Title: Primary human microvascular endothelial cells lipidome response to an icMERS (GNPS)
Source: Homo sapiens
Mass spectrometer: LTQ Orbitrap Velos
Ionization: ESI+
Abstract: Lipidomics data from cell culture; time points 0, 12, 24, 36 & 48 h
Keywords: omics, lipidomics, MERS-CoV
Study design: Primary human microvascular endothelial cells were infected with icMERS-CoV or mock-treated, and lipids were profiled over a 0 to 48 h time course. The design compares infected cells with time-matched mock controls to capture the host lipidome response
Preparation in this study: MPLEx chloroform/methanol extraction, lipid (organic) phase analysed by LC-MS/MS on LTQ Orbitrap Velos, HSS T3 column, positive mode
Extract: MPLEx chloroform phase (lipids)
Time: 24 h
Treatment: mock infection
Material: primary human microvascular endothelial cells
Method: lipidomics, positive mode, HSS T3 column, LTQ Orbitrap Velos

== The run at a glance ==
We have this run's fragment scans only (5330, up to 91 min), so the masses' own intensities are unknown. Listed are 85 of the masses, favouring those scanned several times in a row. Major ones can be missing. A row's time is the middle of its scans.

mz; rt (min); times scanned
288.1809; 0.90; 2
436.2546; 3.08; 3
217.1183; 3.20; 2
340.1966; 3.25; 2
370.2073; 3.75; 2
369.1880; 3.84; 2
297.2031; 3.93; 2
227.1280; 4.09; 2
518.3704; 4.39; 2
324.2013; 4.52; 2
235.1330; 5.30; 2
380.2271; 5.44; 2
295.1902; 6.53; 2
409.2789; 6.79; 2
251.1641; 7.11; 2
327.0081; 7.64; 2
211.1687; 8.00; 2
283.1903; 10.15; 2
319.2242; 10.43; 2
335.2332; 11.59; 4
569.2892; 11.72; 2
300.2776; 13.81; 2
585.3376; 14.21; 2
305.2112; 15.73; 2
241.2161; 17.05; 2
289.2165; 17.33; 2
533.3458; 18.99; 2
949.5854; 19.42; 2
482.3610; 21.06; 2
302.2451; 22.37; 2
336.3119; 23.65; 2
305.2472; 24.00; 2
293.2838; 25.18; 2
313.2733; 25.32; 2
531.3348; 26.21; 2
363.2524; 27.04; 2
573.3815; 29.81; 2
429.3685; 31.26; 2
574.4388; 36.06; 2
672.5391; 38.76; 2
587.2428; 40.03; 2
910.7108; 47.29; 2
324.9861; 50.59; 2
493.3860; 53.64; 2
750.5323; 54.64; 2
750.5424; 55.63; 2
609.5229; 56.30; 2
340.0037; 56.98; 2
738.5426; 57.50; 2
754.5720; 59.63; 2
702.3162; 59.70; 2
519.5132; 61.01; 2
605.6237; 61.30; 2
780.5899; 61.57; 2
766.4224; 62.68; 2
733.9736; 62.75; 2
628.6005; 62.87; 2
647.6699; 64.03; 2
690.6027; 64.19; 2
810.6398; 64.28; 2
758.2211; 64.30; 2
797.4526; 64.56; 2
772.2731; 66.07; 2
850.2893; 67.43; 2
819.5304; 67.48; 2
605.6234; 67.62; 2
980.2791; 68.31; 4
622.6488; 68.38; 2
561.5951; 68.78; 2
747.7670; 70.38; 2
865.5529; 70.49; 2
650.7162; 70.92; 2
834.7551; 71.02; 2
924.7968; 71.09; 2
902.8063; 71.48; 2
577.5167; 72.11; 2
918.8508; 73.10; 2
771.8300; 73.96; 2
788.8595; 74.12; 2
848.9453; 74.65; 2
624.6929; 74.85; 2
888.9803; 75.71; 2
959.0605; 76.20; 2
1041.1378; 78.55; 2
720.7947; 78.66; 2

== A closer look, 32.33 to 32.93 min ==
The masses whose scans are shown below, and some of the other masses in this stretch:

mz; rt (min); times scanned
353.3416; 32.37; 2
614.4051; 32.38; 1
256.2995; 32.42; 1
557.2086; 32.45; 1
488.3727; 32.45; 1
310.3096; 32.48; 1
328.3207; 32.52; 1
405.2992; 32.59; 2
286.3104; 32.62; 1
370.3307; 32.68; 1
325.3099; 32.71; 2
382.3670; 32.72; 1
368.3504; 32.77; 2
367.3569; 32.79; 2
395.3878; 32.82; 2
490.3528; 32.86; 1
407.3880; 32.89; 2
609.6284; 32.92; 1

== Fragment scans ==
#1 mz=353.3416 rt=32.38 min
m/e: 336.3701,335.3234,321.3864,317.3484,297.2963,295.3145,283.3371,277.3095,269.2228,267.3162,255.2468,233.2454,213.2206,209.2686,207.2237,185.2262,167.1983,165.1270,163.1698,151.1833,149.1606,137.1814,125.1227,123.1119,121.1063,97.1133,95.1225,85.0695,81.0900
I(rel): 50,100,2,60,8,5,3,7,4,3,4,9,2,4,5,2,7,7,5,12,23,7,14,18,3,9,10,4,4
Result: Ion formula C23H45O2+; adduct and structure open. A better scan would help confirm this. Much of the strong signal is not assigned to this ion.

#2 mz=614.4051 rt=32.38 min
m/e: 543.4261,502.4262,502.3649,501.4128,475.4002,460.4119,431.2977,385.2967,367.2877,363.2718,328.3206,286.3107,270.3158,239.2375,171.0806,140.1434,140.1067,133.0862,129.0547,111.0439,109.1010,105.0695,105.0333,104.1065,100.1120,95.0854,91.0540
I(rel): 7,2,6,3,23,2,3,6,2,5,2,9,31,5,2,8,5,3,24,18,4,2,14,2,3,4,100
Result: Ion formula probably C36H56NO7+. A better scan would help confirm this.
Fragment ions:
  286.3107: C18H40NO+
  270.3158: C18H40N+
  239.2375: C16H31O+
  129.0547: C6H9O3+
  111.0439: C6H7O2+
  105.0333: C7H5O+
  91.0540: C7H7+

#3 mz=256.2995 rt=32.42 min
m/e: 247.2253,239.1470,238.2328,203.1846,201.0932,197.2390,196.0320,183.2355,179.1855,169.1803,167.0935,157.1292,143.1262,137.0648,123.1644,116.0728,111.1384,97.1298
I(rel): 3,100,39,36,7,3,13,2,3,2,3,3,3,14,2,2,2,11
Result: Ion formula probably C17H38N+. Much of the strong signal is not assigned to this ion.

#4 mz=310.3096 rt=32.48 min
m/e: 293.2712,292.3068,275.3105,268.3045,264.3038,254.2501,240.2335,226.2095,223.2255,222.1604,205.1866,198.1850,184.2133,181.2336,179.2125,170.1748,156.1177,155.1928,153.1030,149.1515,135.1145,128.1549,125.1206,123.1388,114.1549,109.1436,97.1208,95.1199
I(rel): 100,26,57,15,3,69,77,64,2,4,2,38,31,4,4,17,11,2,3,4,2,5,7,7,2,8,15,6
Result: Ion formula probably C20H40NO+.

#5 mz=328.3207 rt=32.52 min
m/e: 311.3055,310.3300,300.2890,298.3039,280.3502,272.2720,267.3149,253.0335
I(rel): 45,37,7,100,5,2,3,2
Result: Ion formula C20H42NO2+; adduct and structure open. Much of the strong signal is not assigned to this ion.

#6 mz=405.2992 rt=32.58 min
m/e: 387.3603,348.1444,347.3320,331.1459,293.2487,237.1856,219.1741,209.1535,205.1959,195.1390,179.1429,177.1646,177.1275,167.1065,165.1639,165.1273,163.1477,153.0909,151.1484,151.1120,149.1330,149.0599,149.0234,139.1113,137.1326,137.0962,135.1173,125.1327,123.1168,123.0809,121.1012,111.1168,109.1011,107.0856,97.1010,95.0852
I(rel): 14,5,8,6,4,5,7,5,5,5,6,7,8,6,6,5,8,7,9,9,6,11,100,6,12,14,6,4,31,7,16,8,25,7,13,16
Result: Ion formula probably C25H41O4+.
Fragment ions:
  293.2487: C19H33O2+
  237.1856: C15H25O2+
  219.1741: C15H23O+
  209.1535: C13H21O2+
  205.1959: C15H25+
  179.1429: C12H19O+
  177.1646: C13H21+
  177.1275: C12H17O+
  167.1065: C10H15O2+
  165.1639: C12H21+
  165.1273: C11H17O+
  163.1477: C12H19+
  153.0909: C9H13O2+
  151.1484: C11H19+
  151.1120: C10H15O+
  149.1330: C11H17+
  149.0599: C9H9O2+
  149.0234: C8H5O3+
  139.1113: C9H15O+
  137.1326: C10H17+
  137.0962: C9H13O+
  135.1173: C10H15+
  125.1327: C9H17+
  123.1168: C9H15+
  123.0809: C8H11O+
  121.1012: C9H13+
  111.1168: C8H15+
  109.1011: C8H13+
  107.0856: C8H11+
  97.1010: C7H13+
  95.0852: C7H11+

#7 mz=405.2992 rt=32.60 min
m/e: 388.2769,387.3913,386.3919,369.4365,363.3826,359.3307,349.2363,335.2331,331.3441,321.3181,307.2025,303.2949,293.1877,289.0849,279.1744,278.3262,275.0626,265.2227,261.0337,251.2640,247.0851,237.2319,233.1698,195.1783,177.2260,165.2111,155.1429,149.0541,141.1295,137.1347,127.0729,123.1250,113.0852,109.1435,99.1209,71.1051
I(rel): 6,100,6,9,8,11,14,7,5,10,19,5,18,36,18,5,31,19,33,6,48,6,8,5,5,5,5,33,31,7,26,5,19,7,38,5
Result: Ion formula C25H41O4+; adduct and structure open. A better scan would help confirm this. Much of the strong signal is not assigned to this ion.

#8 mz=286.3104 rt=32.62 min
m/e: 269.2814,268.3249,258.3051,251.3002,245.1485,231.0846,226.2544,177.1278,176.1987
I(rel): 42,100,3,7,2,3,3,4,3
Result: Ion formula probably C18H40NO+. A better scan would help confirm this. Much of the strong signal is not assigned to this ion.

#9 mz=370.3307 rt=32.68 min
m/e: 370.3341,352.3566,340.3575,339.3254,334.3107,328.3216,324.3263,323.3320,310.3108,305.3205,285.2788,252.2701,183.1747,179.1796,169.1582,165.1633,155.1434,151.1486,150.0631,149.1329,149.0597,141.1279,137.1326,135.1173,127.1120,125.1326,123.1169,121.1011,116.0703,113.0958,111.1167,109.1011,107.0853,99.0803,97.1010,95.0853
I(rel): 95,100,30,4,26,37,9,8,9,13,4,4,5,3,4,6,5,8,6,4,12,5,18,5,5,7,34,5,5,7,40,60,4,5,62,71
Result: Losses from the precursor: 2 H2O to 334.3107, C2H2O to 328.3216. By mass alone: 165.1633 C12H21+, 155.1434 C10H19O+, 151.1486 C11H19+, 141.1279 C9H17O+, 137.1326 C10H17+, 135.1173 C10H15+, 127.1120 C8H15O+, 125.1326 C9H17+, 123.1169 C9H15+, 113.0958 C7H13O+, 111.1167 C8H15+, 109.1011 C8H13+, 97.1010 C7H13+, 95.0853 C7H11+.

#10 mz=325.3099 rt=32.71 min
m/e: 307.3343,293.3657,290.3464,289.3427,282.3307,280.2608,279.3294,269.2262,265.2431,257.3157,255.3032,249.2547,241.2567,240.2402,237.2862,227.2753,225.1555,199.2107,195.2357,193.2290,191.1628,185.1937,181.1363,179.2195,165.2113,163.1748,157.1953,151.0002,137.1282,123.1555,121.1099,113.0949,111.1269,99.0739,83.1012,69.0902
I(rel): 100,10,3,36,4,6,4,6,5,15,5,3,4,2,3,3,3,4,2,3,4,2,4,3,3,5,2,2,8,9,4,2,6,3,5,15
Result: Ion formula C21H41O2+; adduct and structure open. A better scan would help confirm this. Much of the strong signal is not assigned to this ion.

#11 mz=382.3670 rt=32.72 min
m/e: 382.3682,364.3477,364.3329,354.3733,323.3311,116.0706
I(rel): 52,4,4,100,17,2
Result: C24H48NO2+; most likely C24H47NO2 as [M+H]+. No structure assigned.
Fragment ions:
  382.3682: C24H48NO2+ precursor
  354.3733: C23H48NO+ loss of CO
  323.3311: C22H43O+ loss of C2H5NO

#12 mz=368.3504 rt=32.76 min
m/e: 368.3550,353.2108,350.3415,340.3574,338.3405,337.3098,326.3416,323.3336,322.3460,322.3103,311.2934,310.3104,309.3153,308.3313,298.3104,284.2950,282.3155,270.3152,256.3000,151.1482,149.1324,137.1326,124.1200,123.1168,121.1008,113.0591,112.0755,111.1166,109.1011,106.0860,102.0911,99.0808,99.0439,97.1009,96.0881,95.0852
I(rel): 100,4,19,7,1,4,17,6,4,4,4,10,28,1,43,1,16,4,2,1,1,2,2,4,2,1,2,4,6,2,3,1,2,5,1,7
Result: Losses from the precursor: CH2O2 to 322.3460. By mass alone: 123.1168 C9H15+, 112.0755 C6H10NO+, 111.1166 C8H15+, 109.1011 C8H13+, 106.0860 C4H12NO2+, 102.0911 C5H12NO+, 97.1009 C7H13+, 95.0852 C7H11+.

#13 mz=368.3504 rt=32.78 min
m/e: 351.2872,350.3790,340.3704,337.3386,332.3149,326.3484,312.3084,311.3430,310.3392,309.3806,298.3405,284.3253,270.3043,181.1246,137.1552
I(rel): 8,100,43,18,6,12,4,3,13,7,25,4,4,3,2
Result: Ion formula probably C23H46NO2+. A better scan would help confirm this. Much of the strong signal is not assigned to this ion.

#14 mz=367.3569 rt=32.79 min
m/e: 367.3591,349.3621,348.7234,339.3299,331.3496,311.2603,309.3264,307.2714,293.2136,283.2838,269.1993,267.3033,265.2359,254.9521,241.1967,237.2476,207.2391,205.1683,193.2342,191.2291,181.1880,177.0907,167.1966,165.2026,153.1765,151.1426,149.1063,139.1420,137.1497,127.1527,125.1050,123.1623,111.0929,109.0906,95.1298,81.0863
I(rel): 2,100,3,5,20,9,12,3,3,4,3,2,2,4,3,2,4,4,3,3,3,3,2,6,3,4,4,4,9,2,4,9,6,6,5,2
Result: Ion formula C24H47O2+; adduct and structure open. A better scan would help confirm this. Much of the strong signal is not assigned to this ion.

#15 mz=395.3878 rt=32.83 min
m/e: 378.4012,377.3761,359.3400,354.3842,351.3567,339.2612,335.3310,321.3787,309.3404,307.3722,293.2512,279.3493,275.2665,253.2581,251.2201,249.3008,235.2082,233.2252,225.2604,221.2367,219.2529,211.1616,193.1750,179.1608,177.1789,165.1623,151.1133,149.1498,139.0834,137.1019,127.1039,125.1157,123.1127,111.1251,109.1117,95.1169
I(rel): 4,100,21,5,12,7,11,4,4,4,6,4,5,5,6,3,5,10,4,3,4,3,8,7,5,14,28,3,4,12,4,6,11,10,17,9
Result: C26H51O2+; most likely C26H50O2 as [M+H]+. No structure assigned.

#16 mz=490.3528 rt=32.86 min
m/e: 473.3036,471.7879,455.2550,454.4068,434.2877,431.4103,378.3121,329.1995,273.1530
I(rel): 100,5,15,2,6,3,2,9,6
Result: Ion formula probably C29H48NO5+. A better scan would help confirm this. Much of the strong signal is not assigned to this ion.

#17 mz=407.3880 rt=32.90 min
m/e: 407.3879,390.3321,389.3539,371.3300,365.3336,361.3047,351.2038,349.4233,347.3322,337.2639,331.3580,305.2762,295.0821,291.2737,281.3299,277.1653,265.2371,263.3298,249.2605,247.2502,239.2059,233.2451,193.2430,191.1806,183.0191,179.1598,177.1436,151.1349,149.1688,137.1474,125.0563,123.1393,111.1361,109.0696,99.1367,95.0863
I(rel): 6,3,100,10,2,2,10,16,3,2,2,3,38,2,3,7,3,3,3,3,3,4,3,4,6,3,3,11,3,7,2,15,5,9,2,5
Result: Ion formula C27H51O2+; adduct and structure open. A better scan would help confirm this. Much of the strong signal is not assigned to this ion.

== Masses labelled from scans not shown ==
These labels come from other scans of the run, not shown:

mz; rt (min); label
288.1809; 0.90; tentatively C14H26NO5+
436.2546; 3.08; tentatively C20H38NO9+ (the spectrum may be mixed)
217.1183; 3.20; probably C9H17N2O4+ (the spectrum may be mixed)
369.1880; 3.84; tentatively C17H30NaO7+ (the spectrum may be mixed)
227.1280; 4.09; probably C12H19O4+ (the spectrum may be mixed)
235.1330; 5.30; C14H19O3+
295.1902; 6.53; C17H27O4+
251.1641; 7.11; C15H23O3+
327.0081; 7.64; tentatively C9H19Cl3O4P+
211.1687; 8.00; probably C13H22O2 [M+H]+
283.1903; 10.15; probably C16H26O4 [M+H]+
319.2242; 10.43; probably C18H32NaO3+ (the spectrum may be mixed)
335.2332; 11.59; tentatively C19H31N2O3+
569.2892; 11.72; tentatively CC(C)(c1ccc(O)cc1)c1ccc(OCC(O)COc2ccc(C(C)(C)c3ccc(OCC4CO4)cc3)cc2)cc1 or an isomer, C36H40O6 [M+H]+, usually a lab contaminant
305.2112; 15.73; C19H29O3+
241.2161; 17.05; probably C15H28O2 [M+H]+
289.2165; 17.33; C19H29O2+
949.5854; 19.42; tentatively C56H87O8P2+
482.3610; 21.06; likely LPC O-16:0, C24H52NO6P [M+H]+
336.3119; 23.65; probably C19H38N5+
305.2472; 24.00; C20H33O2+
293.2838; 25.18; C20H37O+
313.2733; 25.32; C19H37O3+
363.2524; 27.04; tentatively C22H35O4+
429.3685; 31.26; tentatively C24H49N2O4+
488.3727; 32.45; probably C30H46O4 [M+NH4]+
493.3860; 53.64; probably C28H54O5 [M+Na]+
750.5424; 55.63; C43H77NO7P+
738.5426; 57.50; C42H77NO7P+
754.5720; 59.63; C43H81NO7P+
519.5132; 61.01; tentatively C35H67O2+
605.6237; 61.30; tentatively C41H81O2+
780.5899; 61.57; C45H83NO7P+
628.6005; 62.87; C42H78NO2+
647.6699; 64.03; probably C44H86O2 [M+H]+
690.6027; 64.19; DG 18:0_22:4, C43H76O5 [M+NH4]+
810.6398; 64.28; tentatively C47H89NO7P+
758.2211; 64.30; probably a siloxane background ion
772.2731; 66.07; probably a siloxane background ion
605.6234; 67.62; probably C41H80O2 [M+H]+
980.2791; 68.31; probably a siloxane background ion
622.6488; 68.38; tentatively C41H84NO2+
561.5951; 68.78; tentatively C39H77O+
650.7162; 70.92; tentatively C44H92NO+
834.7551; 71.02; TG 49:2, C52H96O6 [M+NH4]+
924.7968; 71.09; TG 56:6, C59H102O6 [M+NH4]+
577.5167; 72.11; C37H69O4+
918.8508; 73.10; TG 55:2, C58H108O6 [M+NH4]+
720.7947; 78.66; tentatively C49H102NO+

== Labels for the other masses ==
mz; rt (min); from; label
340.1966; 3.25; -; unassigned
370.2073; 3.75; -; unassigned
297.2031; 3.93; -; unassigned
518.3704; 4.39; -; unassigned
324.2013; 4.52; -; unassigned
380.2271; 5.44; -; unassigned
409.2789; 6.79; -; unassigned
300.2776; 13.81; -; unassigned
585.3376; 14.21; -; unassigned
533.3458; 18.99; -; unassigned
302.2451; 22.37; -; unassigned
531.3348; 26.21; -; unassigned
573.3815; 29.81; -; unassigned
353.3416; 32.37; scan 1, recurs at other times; probably C23H45O2+ (the spectrum may be mixed) (perhaps background, or a peak's tail)
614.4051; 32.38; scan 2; tentatively C36H56NO7+
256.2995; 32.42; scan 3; tentatively C17H38N+ (the spectrum may be mixed)
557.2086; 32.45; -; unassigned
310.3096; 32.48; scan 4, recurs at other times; tentatively C20H40NO+ (perhaps background, or a peak's tail)
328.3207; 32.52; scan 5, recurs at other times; probably C20H42NO2+ (the spectrum may be mixed) (perhaps background, or a peak's tail)
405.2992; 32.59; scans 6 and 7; tentatively C25H41O4+
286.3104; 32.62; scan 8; tentatively C18H40NO+ (the spectrum may be mixed)
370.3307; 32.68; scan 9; unassigned
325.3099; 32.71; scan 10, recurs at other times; probably C21H41O2+ (the spectrum may be mixed) (perhaps background, or a peak's tail)
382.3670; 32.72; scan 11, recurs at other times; probably C24H47NO2 [M+H]+ (perhaps background, or a peak's tail)
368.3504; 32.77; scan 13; tentatively C23H46NO2+ (the spectrum may be mixed)
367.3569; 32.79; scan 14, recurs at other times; probably C24H47O2+ (the spectrum may be mixed) (perhaps background, or a peak's tail)
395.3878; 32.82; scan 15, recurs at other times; probably C26H50O2 [M+H]+ (perhaps background, or a peak's tail)
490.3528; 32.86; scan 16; tentatively C29H48NO5+ (the spectrum may be mixed)
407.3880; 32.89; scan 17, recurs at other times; probably C27H51O2+ (the spectrum may be mixed) (perhaps background, or a peak's tail)
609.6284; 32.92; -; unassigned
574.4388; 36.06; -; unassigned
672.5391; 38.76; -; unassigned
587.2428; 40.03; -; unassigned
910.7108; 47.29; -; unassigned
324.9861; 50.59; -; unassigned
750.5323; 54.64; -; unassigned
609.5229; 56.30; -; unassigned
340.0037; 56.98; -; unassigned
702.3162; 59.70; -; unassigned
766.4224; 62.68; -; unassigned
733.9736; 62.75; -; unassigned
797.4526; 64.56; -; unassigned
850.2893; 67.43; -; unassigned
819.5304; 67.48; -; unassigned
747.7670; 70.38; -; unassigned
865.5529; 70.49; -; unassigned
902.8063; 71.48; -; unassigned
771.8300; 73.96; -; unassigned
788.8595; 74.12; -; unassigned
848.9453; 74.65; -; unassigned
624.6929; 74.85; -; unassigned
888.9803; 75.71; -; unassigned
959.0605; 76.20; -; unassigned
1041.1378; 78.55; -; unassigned